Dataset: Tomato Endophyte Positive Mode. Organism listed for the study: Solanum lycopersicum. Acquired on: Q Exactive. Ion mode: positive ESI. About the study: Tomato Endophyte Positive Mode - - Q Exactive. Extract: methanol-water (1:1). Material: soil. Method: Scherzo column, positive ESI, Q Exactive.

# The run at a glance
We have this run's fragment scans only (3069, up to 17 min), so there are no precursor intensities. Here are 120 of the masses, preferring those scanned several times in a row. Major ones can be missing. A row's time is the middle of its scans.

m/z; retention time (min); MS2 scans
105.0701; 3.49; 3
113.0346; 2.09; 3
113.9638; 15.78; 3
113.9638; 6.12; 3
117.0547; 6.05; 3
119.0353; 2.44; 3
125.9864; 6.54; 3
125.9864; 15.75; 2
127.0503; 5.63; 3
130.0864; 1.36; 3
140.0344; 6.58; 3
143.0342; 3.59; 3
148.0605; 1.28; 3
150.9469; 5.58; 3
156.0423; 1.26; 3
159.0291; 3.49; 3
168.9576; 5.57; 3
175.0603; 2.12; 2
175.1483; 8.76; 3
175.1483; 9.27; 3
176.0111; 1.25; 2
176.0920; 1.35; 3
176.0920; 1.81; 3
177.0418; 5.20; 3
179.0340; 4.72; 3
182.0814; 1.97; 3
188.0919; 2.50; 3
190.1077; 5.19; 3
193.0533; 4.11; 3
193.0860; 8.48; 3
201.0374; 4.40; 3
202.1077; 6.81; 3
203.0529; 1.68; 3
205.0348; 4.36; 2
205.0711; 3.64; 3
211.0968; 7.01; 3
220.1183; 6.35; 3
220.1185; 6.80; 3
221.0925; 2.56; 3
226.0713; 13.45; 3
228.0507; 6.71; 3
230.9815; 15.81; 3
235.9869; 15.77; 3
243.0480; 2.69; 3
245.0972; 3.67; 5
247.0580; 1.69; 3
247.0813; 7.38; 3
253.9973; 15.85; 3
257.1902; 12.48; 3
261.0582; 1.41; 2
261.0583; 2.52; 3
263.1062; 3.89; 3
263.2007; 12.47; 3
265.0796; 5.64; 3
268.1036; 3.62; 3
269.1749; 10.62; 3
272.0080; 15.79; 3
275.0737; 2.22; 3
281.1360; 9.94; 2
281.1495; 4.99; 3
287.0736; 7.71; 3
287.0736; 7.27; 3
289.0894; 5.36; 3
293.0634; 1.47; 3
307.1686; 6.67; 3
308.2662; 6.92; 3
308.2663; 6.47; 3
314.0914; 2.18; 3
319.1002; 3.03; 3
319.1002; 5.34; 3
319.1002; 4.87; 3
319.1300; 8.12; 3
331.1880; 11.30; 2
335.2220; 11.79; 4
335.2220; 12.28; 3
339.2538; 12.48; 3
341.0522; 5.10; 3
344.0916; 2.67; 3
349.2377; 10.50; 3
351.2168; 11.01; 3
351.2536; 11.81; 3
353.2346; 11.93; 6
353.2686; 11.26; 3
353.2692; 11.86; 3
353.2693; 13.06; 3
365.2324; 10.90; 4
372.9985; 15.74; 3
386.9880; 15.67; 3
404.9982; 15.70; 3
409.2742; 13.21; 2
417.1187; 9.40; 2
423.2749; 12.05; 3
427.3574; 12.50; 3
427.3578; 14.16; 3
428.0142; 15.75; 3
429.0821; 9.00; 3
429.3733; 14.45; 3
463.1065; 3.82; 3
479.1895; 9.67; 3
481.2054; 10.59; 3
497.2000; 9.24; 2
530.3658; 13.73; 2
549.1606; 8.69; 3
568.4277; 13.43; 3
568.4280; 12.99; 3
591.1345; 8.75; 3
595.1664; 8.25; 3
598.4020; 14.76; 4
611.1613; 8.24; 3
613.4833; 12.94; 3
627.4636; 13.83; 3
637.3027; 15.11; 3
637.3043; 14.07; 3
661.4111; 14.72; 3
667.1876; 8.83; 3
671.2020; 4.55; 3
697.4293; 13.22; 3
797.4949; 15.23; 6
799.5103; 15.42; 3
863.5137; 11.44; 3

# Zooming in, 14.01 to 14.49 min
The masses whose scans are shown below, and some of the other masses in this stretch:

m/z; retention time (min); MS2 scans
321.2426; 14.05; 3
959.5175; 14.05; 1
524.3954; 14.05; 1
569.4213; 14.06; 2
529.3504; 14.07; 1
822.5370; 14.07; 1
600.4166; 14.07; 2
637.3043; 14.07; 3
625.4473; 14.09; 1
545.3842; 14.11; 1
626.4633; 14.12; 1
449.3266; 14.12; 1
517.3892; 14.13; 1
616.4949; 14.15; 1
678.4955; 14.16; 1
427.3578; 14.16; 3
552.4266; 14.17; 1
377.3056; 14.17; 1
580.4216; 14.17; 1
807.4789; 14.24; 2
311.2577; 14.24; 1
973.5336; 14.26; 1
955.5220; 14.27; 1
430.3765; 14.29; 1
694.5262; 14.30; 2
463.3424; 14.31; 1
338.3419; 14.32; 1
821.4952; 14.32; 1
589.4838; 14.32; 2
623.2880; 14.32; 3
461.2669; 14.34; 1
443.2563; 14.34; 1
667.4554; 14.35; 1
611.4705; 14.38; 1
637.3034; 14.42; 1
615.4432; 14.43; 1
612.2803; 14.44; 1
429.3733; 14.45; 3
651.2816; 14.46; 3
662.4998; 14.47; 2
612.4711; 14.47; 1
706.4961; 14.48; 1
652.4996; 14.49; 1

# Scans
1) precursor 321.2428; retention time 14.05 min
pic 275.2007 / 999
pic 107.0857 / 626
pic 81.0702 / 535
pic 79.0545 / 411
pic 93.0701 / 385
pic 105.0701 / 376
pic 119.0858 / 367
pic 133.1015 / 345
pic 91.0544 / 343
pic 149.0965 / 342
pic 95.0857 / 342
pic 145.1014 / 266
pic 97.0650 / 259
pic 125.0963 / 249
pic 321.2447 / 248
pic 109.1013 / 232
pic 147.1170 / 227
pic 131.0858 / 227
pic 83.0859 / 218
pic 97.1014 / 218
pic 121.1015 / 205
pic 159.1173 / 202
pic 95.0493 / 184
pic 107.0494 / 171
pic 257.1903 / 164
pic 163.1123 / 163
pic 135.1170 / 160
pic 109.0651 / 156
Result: A weak lead: FA 18:4;O ethyl ester, C20H32O3, [M+H]+. Estimated probability 0.69.
Fragment ions:
- 79.0545 = C6H7+
- 81.0702 = C6H9+
- 83.0859 = C6H11+
- 91.0544 = C7H7+
- 93.0701 = C7H9+
- 95.0493 = C6H7O+
- 95.0857 = C7H11+
- 97.0650 = C6H9O+
- 97.1014 = C7H13+
- 105.0701 = C8H9+
- 107.0494 = C7H7O+
- 107.0857 = C8H11+
- 109.0651 = C7H9O+
- 109.1013 = C8H13+
- 119.0858 = C9H11+
- 121.1015 = C9H13+
- 125.0963 = C8H13O+
- 131.0858 = C10H11+
- 133.1015 = C10H13+
- 135.1170 = C10H15+
- 145.1014 = C11H13+
- 147.1170 = C11H15+
- 149.0965 = C10H13O+
- 159.1173 = C12H15+
- 163.1123 = C11H15O+
- 257.1903 = C18H25O+
- 275.2007 = C18H27O2+ (C2H6O lost)
- 321.2447 = C20H33O3+ (precursor)

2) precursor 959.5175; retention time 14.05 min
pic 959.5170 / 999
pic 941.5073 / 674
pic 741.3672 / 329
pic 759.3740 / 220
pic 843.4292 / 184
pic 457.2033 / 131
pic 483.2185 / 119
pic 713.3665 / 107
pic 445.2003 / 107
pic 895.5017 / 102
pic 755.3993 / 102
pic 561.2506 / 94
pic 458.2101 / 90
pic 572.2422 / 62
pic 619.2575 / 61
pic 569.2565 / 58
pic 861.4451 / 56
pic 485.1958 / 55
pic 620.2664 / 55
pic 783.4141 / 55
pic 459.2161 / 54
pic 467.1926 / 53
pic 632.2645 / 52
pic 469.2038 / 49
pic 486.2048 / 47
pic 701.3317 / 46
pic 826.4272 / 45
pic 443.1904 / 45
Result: Precursor loses H2O to 941.5073, CH2O2 + H2O to 895.5017. Formula: undetermined. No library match.

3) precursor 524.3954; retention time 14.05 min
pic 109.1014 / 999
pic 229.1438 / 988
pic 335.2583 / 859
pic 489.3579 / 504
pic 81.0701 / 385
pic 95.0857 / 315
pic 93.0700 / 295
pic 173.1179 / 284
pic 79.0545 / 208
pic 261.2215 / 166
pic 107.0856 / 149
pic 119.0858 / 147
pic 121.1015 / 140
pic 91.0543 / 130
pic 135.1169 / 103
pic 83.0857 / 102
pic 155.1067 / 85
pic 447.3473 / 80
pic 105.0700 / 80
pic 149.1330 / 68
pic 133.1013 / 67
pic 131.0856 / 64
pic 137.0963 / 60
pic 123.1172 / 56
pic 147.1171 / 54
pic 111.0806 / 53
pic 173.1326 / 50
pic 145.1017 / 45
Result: Best ion formula, uncertain: C30H54NO6+.
Fragment ions:
- 79.0545 = C6H7+
- 81.0701 = C6H9+
- 83.0857 = C6H11+
- 91.0543 = C7H7+
- 93.0700 = C7H9+
- 95.0857 = C7H11+
- 105.0700 = C8H9+
- 107.0856 = C8H11+
- 109.1014 = C8H13+
- 111.0806 = C7H11O+
- 119.0858 = C9H11+
- 121.1015 = C9H13+
- 123.1172 = C9H15+
- 131.0856 = C10H11+
- 133.1013 = C10H13+
- 135.1169 = C10H15+
- 137.0963 = C9H13O+
- 145.1017 = C11H13+
- 147.1171 = C11H15+
- 149.1330 = C11H17+
- 155.1067 = C9H15O2+
- 173.1179 = C9H17O3+
- 173.1326 = C13H17+
- 229.1438 = C12H21O4+
- 261.2215 = C18H29O+
- 335.2583 = C21H35O3+
- 447.3473 = C28H47O4+ (C2H7NO2 lost)
- 489.3579 = C30H49O5+ (H2O + NH3 lost)

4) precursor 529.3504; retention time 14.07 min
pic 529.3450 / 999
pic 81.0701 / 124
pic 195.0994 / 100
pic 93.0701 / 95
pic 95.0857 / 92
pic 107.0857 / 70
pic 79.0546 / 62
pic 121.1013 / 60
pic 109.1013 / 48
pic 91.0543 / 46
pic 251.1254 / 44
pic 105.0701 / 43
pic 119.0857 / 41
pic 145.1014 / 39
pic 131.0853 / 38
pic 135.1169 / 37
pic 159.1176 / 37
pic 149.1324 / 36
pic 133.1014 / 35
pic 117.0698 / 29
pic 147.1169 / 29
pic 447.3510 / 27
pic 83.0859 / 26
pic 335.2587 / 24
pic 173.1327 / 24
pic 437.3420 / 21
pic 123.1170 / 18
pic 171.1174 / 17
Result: Small ions: 173.1327 C13H17+, 171.1174 C13H15+, 159.1176 C12H15+, 149.1324 C11H17+, 147.1169 C11H15+, 145.1014 C11H13+, 135.1169 C10H15+, 133.1014 C10H13+, 131.0853 C10H11+, 123.1170 C9H15+, 121.1013 C9H13+, 119.0857 C9H11+, 117.0698 C9H9+, 109.1013 C8H13+, 107.0857 C8H11+, 105.0701 C8H9+, 95.0857 C7H11+, 93.0701 C7H9+, 91.0543 C7H7+, 83.0859 C6H11+, 81.0701 C6H9+, 79.0546 C6H7+. Often a marker: 91.0543 (benzyl or tropylium); isomers are possible. Ranked ion formulas (unconfirmed): C30H50NaO6+, score 0.17. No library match.

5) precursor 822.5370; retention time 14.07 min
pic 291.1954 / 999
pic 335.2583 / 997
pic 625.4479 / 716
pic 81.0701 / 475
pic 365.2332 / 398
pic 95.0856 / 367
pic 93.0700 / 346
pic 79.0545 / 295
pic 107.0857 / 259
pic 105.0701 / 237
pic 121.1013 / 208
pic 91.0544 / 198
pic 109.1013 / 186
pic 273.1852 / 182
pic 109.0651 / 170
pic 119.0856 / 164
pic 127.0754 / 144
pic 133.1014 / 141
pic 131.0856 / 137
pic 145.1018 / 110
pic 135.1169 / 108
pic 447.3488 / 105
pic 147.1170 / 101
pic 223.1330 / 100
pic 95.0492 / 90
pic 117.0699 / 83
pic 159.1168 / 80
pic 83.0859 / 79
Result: C45H76NO12+; most likely C45H72O12 as [M+NH4]+. No structure assigned. Estimated probability 0.75.
Fragment ions:
- 79.0545 = C6H7+
- 81.0701 = C6H9+
- 83.0859 = C6H11+
- 91.0544 = C7H7+
- 93.0700 = C7H9+
- 95.0492 = C6H7O+
- 95.0856 = C7H11+
- 105.0701 = C8H9+
- 107.0857 = C8H11+
- 109.0651 = C7H9O+
- 109.1013 = C8H13+
- 117.0699 = C9H9+
- 119.0856 = C9H11+
- 121.1013 = C9H13+
- 127.0754 = C7H11O2+
- 131.0856 = C10H11+
- 133.1014 = C10H13+
- 135.1169 = C10H15+
- 145.1018 = C11H13+
- 147.1170 = C11H15+
- 159.1168 = C12H15+
- 223.1330 = C13H19O3+
- 273.1852 = C18H25O2+
- 291.1954 = C18H27O3+
- 335.2583 = C21H35O3+
- 365.2332 = C21H33O5+
- 447.3488 = C28H47O4+
- 625.4479 = C39H61O6+

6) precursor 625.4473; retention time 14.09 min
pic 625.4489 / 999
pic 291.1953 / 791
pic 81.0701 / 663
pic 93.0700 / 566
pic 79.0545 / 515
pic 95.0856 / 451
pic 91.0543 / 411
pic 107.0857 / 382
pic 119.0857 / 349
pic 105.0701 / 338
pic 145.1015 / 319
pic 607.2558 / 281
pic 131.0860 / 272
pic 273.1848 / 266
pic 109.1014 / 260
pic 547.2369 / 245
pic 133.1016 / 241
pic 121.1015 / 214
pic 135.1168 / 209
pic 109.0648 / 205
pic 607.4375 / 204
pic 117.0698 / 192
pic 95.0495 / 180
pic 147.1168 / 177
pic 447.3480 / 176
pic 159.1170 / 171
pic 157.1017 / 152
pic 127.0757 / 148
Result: Best ion formula, uncertain: C39H61O6+. Estimated probability 0.56.
Fragment ions:
- 79.0545 = C6H7+
- 81.0701 = C6H9+
- 91.0543 = C7H7+
- 93.0700 = C7H9+
- 95.0495 = C6H7O+
- 95.0856 = C7H11+
- 105.0701 = C8H9+
- 107.0857 = C8H11+
- 109.0648 = C7H9O+
- 109.1014 = C8H13+
- 117.0698 = C9H9+
- 119.0857 = C9H11+
- 121.1015 = C9H13+
- 127.0757 = C7H11O2+
- 131.0860 = C10H11+
- 133.1016 = C10H13+
- 135.1168 = C10H15+
- 145.1015 = C11H13+
- 147.1168 = C11H15+
- 157.1017 = C12H13+
- 159.1170 = C12H15+
- 273.1848 = C18H25O2+
- 291.1953 = C18H27O3+
- 447.3480 = C28H47O4+
- 607.4375 = C39H59O5+ (H2O lost)
- 625.4489 = C39H61O6+ (precursor)

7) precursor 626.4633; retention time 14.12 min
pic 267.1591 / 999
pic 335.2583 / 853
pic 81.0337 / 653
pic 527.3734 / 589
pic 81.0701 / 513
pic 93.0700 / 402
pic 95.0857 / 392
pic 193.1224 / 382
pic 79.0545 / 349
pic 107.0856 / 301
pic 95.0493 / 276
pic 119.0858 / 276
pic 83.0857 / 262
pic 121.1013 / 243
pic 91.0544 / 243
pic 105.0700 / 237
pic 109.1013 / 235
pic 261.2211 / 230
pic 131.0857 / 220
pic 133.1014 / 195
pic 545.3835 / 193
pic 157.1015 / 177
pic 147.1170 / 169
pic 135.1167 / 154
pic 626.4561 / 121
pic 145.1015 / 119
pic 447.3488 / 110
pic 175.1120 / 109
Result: Best ion formula, uncertain: C35H64NO8+. Estimated probability 0.57.
Fragment ions:
- 79.0545 = C6H7+
- 81.0337 = C5H5O+
- 81.0701 = C6H9+
- 83.0857 = C6H11+
- 91.0544 = C7H7+
- 93.0700 = C7H9+
- 95.0493 = C6H7O+
- 95.0857 = C7H11+
- 105.0700 = C8H9+
- 107.0856 = C8H11+
- 109.1013 = C8H13+
- 119.0858 = C9H11+
- 121.1013 = C9H13+
- 131.0857 = C10H11+
- 133.1014 = C10H13+
- 135.1167 = C10H15+
- 145.1015 = C11H13+
- 147.1170 = C11H15+
- 157.1015 = C12H13+
- 175.1120 = C12H15O+
- 193.1224 = C12H17O2+
- 261.2211 = C18H29O+
- 267.1591 = C15H23O4+
- 335.2583 = C21H35O3+
- 447.3488 = C28H47O4+
- 527.3734 = C33H51O5+
- 545.3835 = C33H53O6+

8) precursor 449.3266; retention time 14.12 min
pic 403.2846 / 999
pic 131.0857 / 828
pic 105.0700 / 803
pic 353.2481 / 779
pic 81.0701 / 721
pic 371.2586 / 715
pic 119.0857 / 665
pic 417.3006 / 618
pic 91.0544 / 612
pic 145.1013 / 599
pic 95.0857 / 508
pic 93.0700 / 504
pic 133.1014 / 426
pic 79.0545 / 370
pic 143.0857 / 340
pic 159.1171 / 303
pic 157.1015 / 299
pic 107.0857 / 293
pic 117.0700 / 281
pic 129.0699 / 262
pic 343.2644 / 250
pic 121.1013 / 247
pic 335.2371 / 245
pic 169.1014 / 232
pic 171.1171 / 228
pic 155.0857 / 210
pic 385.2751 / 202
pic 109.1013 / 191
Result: Precursor ion composition C27H45O5+; no structure assigned.
Fragment ions:
- 79.0545 = C6H7+
- 81.0701 = C6H9+
- 91.0544 = C7H7+
- 93.0700 = C7H9+
- 95.0857 = C7H11+
- 105.0700 = C8H9+
- 107.0857 = C8H11+
- 109.1013 = C8H13+
- 117.0700 = C9H9+
- 119.0857 = C9H11+
- 121.1013 = C9H13+
- 129.0699 = C10H9+
- 131.0857 = C10H11+
- 133.1014 = C10H13+
- 143.0857 = C11H11+
- 145.1013 = C11H13+
- 155.0857 = C12H11+
- 157.1015 = C12H13+
- 159.1171 = C12H15+
- 169.1014 = C13H13+
- 171.1171 = C13H15+
- 335.2371 = C24H31O+
- 343.2644 = C23H35O2+
- 353.2481 = C24H33O2+
- 371.2586 = C24H35O3+
- 385.2751 = C25H37O3+
- 403.2846 = C25H39O4+ (C2H6O lost)
- 417.3006 = C26H41O4+ (CH4O lost)

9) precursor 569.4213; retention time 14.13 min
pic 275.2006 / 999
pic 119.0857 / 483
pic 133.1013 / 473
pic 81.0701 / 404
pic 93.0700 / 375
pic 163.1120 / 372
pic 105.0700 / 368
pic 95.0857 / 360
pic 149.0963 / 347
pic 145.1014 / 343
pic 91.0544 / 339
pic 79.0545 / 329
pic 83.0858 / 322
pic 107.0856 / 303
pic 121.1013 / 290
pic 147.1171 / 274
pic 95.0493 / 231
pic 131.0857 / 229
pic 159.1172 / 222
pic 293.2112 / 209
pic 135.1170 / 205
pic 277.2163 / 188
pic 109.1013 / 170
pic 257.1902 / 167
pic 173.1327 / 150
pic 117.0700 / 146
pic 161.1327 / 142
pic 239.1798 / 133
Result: Ion formula C36H57O5+; adduct and structure open. Estimated probability 0.93.
Fragment ions:
- 79.0545 = C6H7+
- 81.0701 = C6H9+
- 83.0858 = C6H11+
- 91.0544 = C7H7+
- 93.0700 = C7H9+
- 95.0493 = C6H7O+
- 95.0857 = C7H11+
- 105.0700 = C8H9+
- 107.0856 = C8H11+
- 109.1013 = C8H13+
- 117.0700 = C9H9+
- 119.0857 = C9H11+
- 121.1013 = C9H13+
- 131.0857 = C10H11+
- 133.1013 = C10H13+
- 135.1170 = C10H15+
- 145.1014 = C11H13+
- 147.1171 = C11H15+
- 149.0963 = C10H13O+
- 159.1172 = C12H15+
- 161.1327 = C12H17+
- 163.1120 = C11H15O+
- 173.1327 = C13H17+
- 239.1798 = C18H23+
- 257.1902 = C18H25O+
- 275.2006 = C18H27O2+
- 277.2163 = C18H29O2+
- 293.2112 = C18H29O3+

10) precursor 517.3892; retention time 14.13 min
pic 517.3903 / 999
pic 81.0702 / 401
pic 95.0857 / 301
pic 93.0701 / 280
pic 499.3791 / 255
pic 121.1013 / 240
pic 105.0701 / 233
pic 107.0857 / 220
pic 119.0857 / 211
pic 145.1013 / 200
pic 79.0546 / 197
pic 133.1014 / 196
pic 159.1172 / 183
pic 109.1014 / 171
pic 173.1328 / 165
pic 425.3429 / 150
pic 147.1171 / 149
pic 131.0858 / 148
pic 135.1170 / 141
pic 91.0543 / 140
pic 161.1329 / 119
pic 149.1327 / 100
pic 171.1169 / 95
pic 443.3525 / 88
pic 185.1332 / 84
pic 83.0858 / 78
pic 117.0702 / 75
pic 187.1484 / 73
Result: Ion formula C32H53O5+; adduct and structure open. Estimated probability 0.98.
Fragment ions:
- 79.0546 = C6H7+
- 81.0702 = C6H9+
- 83.0858 = C6H11+
- 91.0543 = C7H7+
- 93.0701 = C7H9+
- 95.0857 = C7H11+
- 105.0701 = C8H9+
- 107.0857 = C8H11+
- 109.1014 = C8H13+
- 117.0702 = C9H9+
- 119.0857 = C9H11+
- 121.1013 = C9H13+
- 131.0858 = C10H11+
- 133.1014 = C10H13+
- 135.1170 = C10H15+
- 145.1013 = C11H13+
- 147.1171 = C11H15+
- 149.1327 = C11H17+
- 159.1172 = C12H15+
- 161.1329 = C12H17+
- 171.1169 = C13H15+
- 173.1328 = C13H17+
- 185.1332 = C14H17+
- 187.1484 = C14H19+
- 425.3429 = C29H45O2+ (C3H8O3 lost)
- 443.3525 = C29H47O3+ (C3H6O2 lost)
- 499.3791 = C32H51O4+ (H2O lost)
- 517.3903 = C32H53O5+ (precursor)

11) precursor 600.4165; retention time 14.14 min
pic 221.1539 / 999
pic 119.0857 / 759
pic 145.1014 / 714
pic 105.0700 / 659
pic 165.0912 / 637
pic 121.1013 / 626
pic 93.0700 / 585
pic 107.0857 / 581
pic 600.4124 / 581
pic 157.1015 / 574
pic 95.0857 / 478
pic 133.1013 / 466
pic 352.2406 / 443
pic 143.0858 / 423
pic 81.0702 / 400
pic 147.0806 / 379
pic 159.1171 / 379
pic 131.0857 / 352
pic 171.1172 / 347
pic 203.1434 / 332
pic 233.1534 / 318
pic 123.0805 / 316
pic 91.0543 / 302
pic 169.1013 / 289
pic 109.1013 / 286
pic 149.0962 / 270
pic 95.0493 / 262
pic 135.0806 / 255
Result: Best ion formula, uncertain: C40H55O4+. The selected precursor is its M+1 isotope peak. Estimated probability 0.73.

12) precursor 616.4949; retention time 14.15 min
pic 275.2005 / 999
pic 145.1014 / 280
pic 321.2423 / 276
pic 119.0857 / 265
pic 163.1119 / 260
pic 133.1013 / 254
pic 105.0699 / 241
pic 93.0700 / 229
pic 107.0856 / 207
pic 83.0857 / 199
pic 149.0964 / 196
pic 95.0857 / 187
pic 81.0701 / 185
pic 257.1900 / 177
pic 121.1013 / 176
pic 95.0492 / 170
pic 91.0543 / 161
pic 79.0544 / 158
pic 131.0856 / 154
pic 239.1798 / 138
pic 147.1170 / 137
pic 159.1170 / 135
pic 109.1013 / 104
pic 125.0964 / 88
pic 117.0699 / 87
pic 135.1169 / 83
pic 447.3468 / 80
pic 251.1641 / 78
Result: Ranked ion formulas (unconfirmed): C38H66NO5+, score 0.79. If right, neutral C38H62O5, [M+NH4]+. If C38H66NO5+: assigned ions: 447.3468 C28H47O4+, 321.2423 C20H33O3+, 275.2005 C18H27O2+, 257.1900 C18H25O+, 251.1641 C15H23O3+, 239.1798 C18H23+, 163.1119 C11H15O+, 159.1170 C12H15+, 149.0964 C10H13O+, 147.1170 C11H15+, 145.1014 C11H13+, 135.1169 C10H15+, 133.1013 C10H13+, 131.0856 C10H11+, 125.0964 C8H13O+, 121.1013 C9H13+, 119.0857 C9H11+, 117.0699 C9H9+, 109.1013 C8H13+, 107.0856 C8H11+, 105.0699 C8H9+, 95.0857 C7H11+, 95.0492 C6H7O+, 93.0700 C7H9+, 91.0543 C7H7+, 83.0857 C6H11+, 81.0701 C6H9+, 79.0544 C6H7+. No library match.

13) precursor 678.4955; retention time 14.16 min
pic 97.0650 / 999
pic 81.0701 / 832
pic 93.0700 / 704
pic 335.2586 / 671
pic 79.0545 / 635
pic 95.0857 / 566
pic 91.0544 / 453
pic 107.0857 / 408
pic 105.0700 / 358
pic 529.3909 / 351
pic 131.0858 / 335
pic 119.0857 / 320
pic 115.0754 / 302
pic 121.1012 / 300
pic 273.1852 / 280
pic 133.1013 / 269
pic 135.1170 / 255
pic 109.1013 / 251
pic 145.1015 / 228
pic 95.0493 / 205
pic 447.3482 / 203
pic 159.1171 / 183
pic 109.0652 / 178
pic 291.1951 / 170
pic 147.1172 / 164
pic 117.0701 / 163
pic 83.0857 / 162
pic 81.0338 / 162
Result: Best ion formula, uncertain: C39H68NO8+. Estimated probability 0.69.
Fragment ions:
- 79.0545 = C6H7+
- 81.0338 = C5H5O+
- 81.0701 = C6H9+
- 83.0857 = C6H11+
- 91.0544 = C7H7+
- 93.0700 = C7H9+
- 95.0493 = C6H7O+
- 95.0857 = C7H11+
- 97.0650 = C6H9O+
- 105.0700 = C8H9+
- 107.0857 = C8H11+
- 109.0652 = C7H9O+
- 109.1013 = C8H13+
- 115.0754 = C6H11O2+
- 117.0701 = C9H9+
- 119.0857 = C9H11+
- 121.1012 = C9H13+
- 131.0858 = C10H11+
- 133.1013 = C10H13+
- 135.1170 = C10H15+
- 145.1015 = C11H13+
- 147.1172 = C11H15+
- 159.1171 = C12H15+
- 273.1852 = C18H25O2+
- 291.1951 = C18H27O3+
- 335.2586 = C21H35O3+
- 447.3482 = C28H47O4+
- 529.3909 = C33H53O5+

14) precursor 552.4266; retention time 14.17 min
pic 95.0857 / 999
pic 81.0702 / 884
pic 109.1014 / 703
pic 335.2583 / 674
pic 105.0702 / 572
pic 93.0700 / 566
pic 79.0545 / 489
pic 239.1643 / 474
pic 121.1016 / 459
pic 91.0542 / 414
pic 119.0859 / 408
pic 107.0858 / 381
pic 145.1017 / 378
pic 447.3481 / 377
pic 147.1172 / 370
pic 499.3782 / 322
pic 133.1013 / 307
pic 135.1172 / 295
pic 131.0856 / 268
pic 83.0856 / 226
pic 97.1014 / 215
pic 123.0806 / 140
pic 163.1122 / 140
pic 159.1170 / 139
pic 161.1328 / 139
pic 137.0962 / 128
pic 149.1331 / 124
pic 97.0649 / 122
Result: C32H58NO6+; most likely C32H54O6 as [M+NH4]+. No structure assigned. Estimated probability 0.90.
Fragment ions:
- 79.0545 = C6H7+
- 81.0702 = C6H9+
- 83.0856 = C6H11+
- 91.0542 = C7H7+
- 93.0700 = C7H9+
- 95.0857 = C7H11+
- 97.0649 = C6H9O+
- 97.1014 = C7H13+
- 105.0702 = C8H9+
- 107.0858 = C8H11+
- 109.1014 = C8H13+
- 119.0859 = C9H11+
- 121.1016 = C9H13+
- 123.0806 = C8H11O+
- 131.0856 = C10H11+
- 133.1013 = C10H13+
- 135.1172 = C10H15+
- 137.0962 = C9H13O+
- 145.1017 = C11H13+
- 147.1172 = C11H15+
- 149.1331 = C11H17+
- 159.1170 = C12H15+
- 161.1328 = C12H17+
- 163.1122 = C11H15O+
- 239.1643 = C14H23O3+
- 335.2583 = C21H35O3+
- 447.3481 = C28H47O4+
- 499.3782 = C32H51O4+ (2 H2O + NH3 lost)

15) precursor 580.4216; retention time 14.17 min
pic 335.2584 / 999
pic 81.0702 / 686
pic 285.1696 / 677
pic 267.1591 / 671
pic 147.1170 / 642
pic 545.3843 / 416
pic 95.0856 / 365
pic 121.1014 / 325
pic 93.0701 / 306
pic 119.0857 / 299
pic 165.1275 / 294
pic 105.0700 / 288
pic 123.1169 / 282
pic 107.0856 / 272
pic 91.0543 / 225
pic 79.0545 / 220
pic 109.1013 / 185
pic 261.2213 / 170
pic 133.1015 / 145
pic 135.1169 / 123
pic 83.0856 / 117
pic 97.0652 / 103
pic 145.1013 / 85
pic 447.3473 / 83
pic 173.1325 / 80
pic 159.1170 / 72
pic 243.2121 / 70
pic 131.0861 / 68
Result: C33H58NO7+; most likely C33H54O7 as [M+NH4]+. No structure assigned. Estimated probability 0.98.
Fragment ions:
- 79.0545 = C6H7+
- 81.0702 = C6H9+
- 83.0856 = C6H11+
- 91.0543 = C7H7+
- 93.0701 = C7H9+
- 95.0856 = C7H11+
- 97.0652 = C6H9O+
- 105.0700 = C8H9+
- 107.0856 = C8H11+
- 109.1013 = C8H13+
- 119.0857 = C9H11+
- 121.1014 = C9H13+
- 123.1169 = C9H15+
- 131.0861 = C10H11+
- 133.1015 = C10H13+
- 135.1169 = C10H15+
- 145.1013 = C11H13+
- 147.1170 = C11H15+
- 159.1170 = C12H15+
- 165.1275 = C11H17O+
- 173.1325 = C13H17+
- 243.2121 = C18H27+
- 261.2213 = C18H29O+
- 267.1591 = C15H23O4+
- 285.1696 = C15H25O5+
- 335.2584 = C21H35O3+
- 447.3473 = C28H47O4+
- 545.3843 = C33H53O6+ (H2O + NH3 lost)

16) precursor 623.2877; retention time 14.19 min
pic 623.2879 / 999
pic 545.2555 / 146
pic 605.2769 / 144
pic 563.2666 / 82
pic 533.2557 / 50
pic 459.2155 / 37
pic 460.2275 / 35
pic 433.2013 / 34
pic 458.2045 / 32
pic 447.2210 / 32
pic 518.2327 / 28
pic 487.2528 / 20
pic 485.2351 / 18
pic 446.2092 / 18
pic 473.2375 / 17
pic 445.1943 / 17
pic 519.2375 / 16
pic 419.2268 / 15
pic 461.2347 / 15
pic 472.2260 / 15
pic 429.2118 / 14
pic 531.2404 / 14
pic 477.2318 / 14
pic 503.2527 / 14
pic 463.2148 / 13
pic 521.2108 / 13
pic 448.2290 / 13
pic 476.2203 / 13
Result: C36H39N4O6+; most likely C36H38N4O6 as [M+H]+. No structure assigned. Estimated probability 0.86.
Fragment ions:
- 419.2268 = C30H29NO+•
- 429.2118 = C22H29N4O5+
- 446.2092 = C26H28N3O4+
- 447.2210 = C31H29NO2+•
- 448.2290 = C31H30NO2+
- 460.2275 = C32H30NO2+
- 461.2347 = C30H29N4O+
- 463.2148 = C29H27N4O2+
- 473.2375 = C33H31NO2+•
- 477.2318 = C35H29N2+
- 487.2528 = C34H33NO2+•
- 503.2527 = C30H35N2O5+
- 518.2327 = C34H32NO4+
- 531.2404 = C33H31N4O3+ (C3H8O3 lost)
- 533.2557 = C33H33N4O3+ (C3H6O3 lost)
- 545.2555 = C34H33N4O3+ (C2H6O3 lost)
- 563.2666 = C34H35N4O4+ (C2H4O2 lost)
- 605.2769 = C36H37N4O5+ (H2O lost)
- 623.2879 = C36H39N4O6+ (precursor)

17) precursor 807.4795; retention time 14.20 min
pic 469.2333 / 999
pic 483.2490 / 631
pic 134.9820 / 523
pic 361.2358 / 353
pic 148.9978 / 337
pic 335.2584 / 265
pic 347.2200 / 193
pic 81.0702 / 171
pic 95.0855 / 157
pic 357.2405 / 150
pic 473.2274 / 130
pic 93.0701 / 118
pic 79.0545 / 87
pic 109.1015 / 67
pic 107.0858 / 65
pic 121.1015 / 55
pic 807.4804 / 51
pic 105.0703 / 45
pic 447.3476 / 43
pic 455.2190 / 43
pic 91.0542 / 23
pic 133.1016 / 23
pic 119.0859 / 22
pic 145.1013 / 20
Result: Small ions: 121.1015 C9H13+, 109.1015 C8H13+, 107.0858 C8H11+, 95.0855 C7H11+, 93.0701 C7H9+, 81.0702 C6H9+, 79.0545 C6H7+. Formula: undetermined. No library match.

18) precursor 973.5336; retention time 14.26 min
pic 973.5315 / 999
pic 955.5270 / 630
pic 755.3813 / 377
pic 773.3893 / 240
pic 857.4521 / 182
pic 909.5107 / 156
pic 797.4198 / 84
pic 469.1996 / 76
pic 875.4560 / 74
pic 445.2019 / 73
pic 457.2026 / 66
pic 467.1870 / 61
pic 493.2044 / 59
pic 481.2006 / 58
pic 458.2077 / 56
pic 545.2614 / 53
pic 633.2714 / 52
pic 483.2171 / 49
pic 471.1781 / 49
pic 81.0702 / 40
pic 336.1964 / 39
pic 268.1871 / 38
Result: Precursor loses H2O to 955.5270. Small ions: 81.0702 C6H9+. Formula: undetermined. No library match.

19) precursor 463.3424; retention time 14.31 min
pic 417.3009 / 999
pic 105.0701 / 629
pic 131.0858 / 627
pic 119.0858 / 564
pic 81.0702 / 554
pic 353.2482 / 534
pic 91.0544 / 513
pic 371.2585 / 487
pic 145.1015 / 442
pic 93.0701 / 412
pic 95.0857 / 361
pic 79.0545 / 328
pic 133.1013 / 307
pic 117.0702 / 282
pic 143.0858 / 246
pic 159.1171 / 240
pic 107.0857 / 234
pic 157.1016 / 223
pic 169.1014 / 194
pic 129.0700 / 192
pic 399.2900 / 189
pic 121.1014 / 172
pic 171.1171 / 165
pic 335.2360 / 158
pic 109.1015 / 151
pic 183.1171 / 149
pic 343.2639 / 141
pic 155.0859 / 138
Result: Best ion formula, uncertain: C28H47O5+. Estimated probability 0.81.
Fragment ions:
- 79.0545 = C6H7+
- 81.0702 = C6H9+
- 91.0544 = C7H7+
- 93.0701 = C7H9+
- 95.0857 = C7H11+
- 105.0701 = C8H9+
- 107.0857 = C8H11+
- 109.1015 = C8H13+
- 117.0702 = C9H9+
- 119.0858 = C9H11+
- 121.1014 = C9H13+
- 129.0700 = C10H9+
- 131.0858 = C10H11+
- 133.1013 = C10H13+
- 143.0858 = C11H11+
- 145.1015 = C11H13+
- 155.0859 = C12H11+
- 157.1016 = C12H13+
- 159.1171 = C12H15+
- 169.1014 = C13H13+
- 171.1171 = C13H15+
- 183.1171 = C14H15+
- 343.2639 = C23H35O2+
- 399.2900 = C26H39O3+
- 417.3009 = C26H41O4+ (C2H6O lost)

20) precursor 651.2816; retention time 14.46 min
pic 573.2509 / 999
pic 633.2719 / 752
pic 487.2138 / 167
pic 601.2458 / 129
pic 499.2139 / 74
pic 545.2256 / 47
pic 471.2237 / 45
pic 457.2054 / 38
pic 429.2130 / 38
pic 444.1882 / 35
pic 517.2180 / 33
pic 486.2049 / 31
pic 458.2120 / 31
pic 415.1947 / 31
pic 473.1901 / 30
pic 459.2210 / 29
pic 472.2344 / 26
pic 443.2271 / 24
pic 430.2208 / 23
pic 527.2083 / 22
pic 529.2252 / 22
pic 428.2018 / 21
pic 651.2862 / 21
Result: C37H39N4O7+; most likely C37H38N4O7 as [M+H]+. No structure assigned. Estimated probability 0.98. Likely class: Tetrapyrroles and derivatives.
Fragment ions:
- 471.2237 = C24H31N4O6+
- 573.2509 = C35H33N4O4+ (C2H6O3 lost)
- 601.2458 = C36H33N4O5+
- 633.2719 = C37H37N4O6+ (H2O lost)
- 651.2862 = C37H39N4O7+ (precursor)

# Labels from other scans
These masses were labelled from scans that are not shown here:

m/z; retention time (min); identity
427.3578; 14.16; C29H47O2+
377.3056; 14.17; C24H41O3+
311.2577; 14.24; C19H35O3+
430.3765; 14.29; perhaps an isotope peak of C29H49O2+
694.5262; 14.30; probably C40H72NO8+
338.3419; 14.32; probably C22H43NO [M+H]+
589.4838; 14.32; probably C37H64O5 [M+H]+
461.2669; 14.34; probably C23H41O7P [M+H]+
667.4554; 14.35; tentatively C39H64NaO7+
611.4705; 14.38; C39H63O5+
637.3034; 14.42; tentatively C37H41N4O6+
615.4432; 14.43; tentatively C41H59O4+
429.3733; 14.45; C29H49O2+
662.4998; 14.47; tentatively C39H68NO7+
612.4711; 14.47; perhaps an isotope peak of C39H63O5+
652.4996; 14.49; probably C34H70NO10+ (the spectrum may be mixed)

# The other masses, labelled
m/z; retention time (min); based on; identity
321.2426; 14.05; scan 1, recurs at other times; tentatively FA 18:4;O ethyl ester, C20H32O3 [M+H]+ (perhaps background, or a peak's tail)
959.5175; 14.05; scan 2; unlabelled
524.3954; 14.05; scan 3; tentatively C30H54NO6+
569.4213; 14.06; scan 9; C36H57O5+
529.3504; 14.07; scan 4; unlabelled
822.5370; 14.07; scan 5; probably C45H72O12 [M+NH4]+
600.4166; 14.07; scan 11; perhaps an isotope peak of C40H55O4+
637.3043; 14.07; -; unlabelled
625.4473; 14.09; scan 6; tentatively C39H61O6+
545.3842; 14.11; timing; probably [M+H-H2O]+ of the molecule that gives 580.4216 (C33H54O7)
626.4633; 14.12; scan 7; tentatively C35H64NO8+
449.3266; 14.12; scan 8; C27H45O5+
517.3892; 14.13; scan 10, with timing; probably [M+H-H2O]+ of the molecule that gives 552.4266 (C32H54O6)
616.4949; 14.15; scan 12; unlabelled
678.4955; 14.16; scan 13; tentatively C39H68NO8+
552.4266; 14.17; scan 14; probably C32H54O6 [M+NH4]+
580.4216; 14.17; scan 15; probably C33H54O7 [M+NH4]+
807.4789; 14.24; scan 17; unlabelled
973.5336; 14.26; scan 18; unlabelled
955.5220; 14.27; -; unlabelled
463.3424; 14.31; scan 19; tentatively C28H47O5+
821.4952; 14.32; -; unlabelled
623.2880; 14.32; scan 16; probably C36H38N4O6 [M+H]+
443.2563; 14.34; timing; probably [M+H-H2O]+ of the molecule that gives 461.2669 (C23H41O7P)
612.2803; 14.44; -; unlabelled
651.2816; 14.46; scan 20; probably C37H38N4O7 [M+H]+
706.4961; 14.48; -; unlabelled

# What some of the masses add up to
- At 14.17 min, 2 masses probably come from one molecule, C32H54O6: 552.4266 [M+NH4]+ and 517.3892 [M+H-H2O]+.
- At 14.17 min, 2 masses probably come from one molecule, C33H54O7: 580.4216 [M+NH4]+ and 545.3842 [M+H-H2O]+.
- At 14.34 min, 2 masses probably come from one molecule, C23H41O7P: 461.2669 [M+H]+ and 443.2563 [M+H-H2O]+.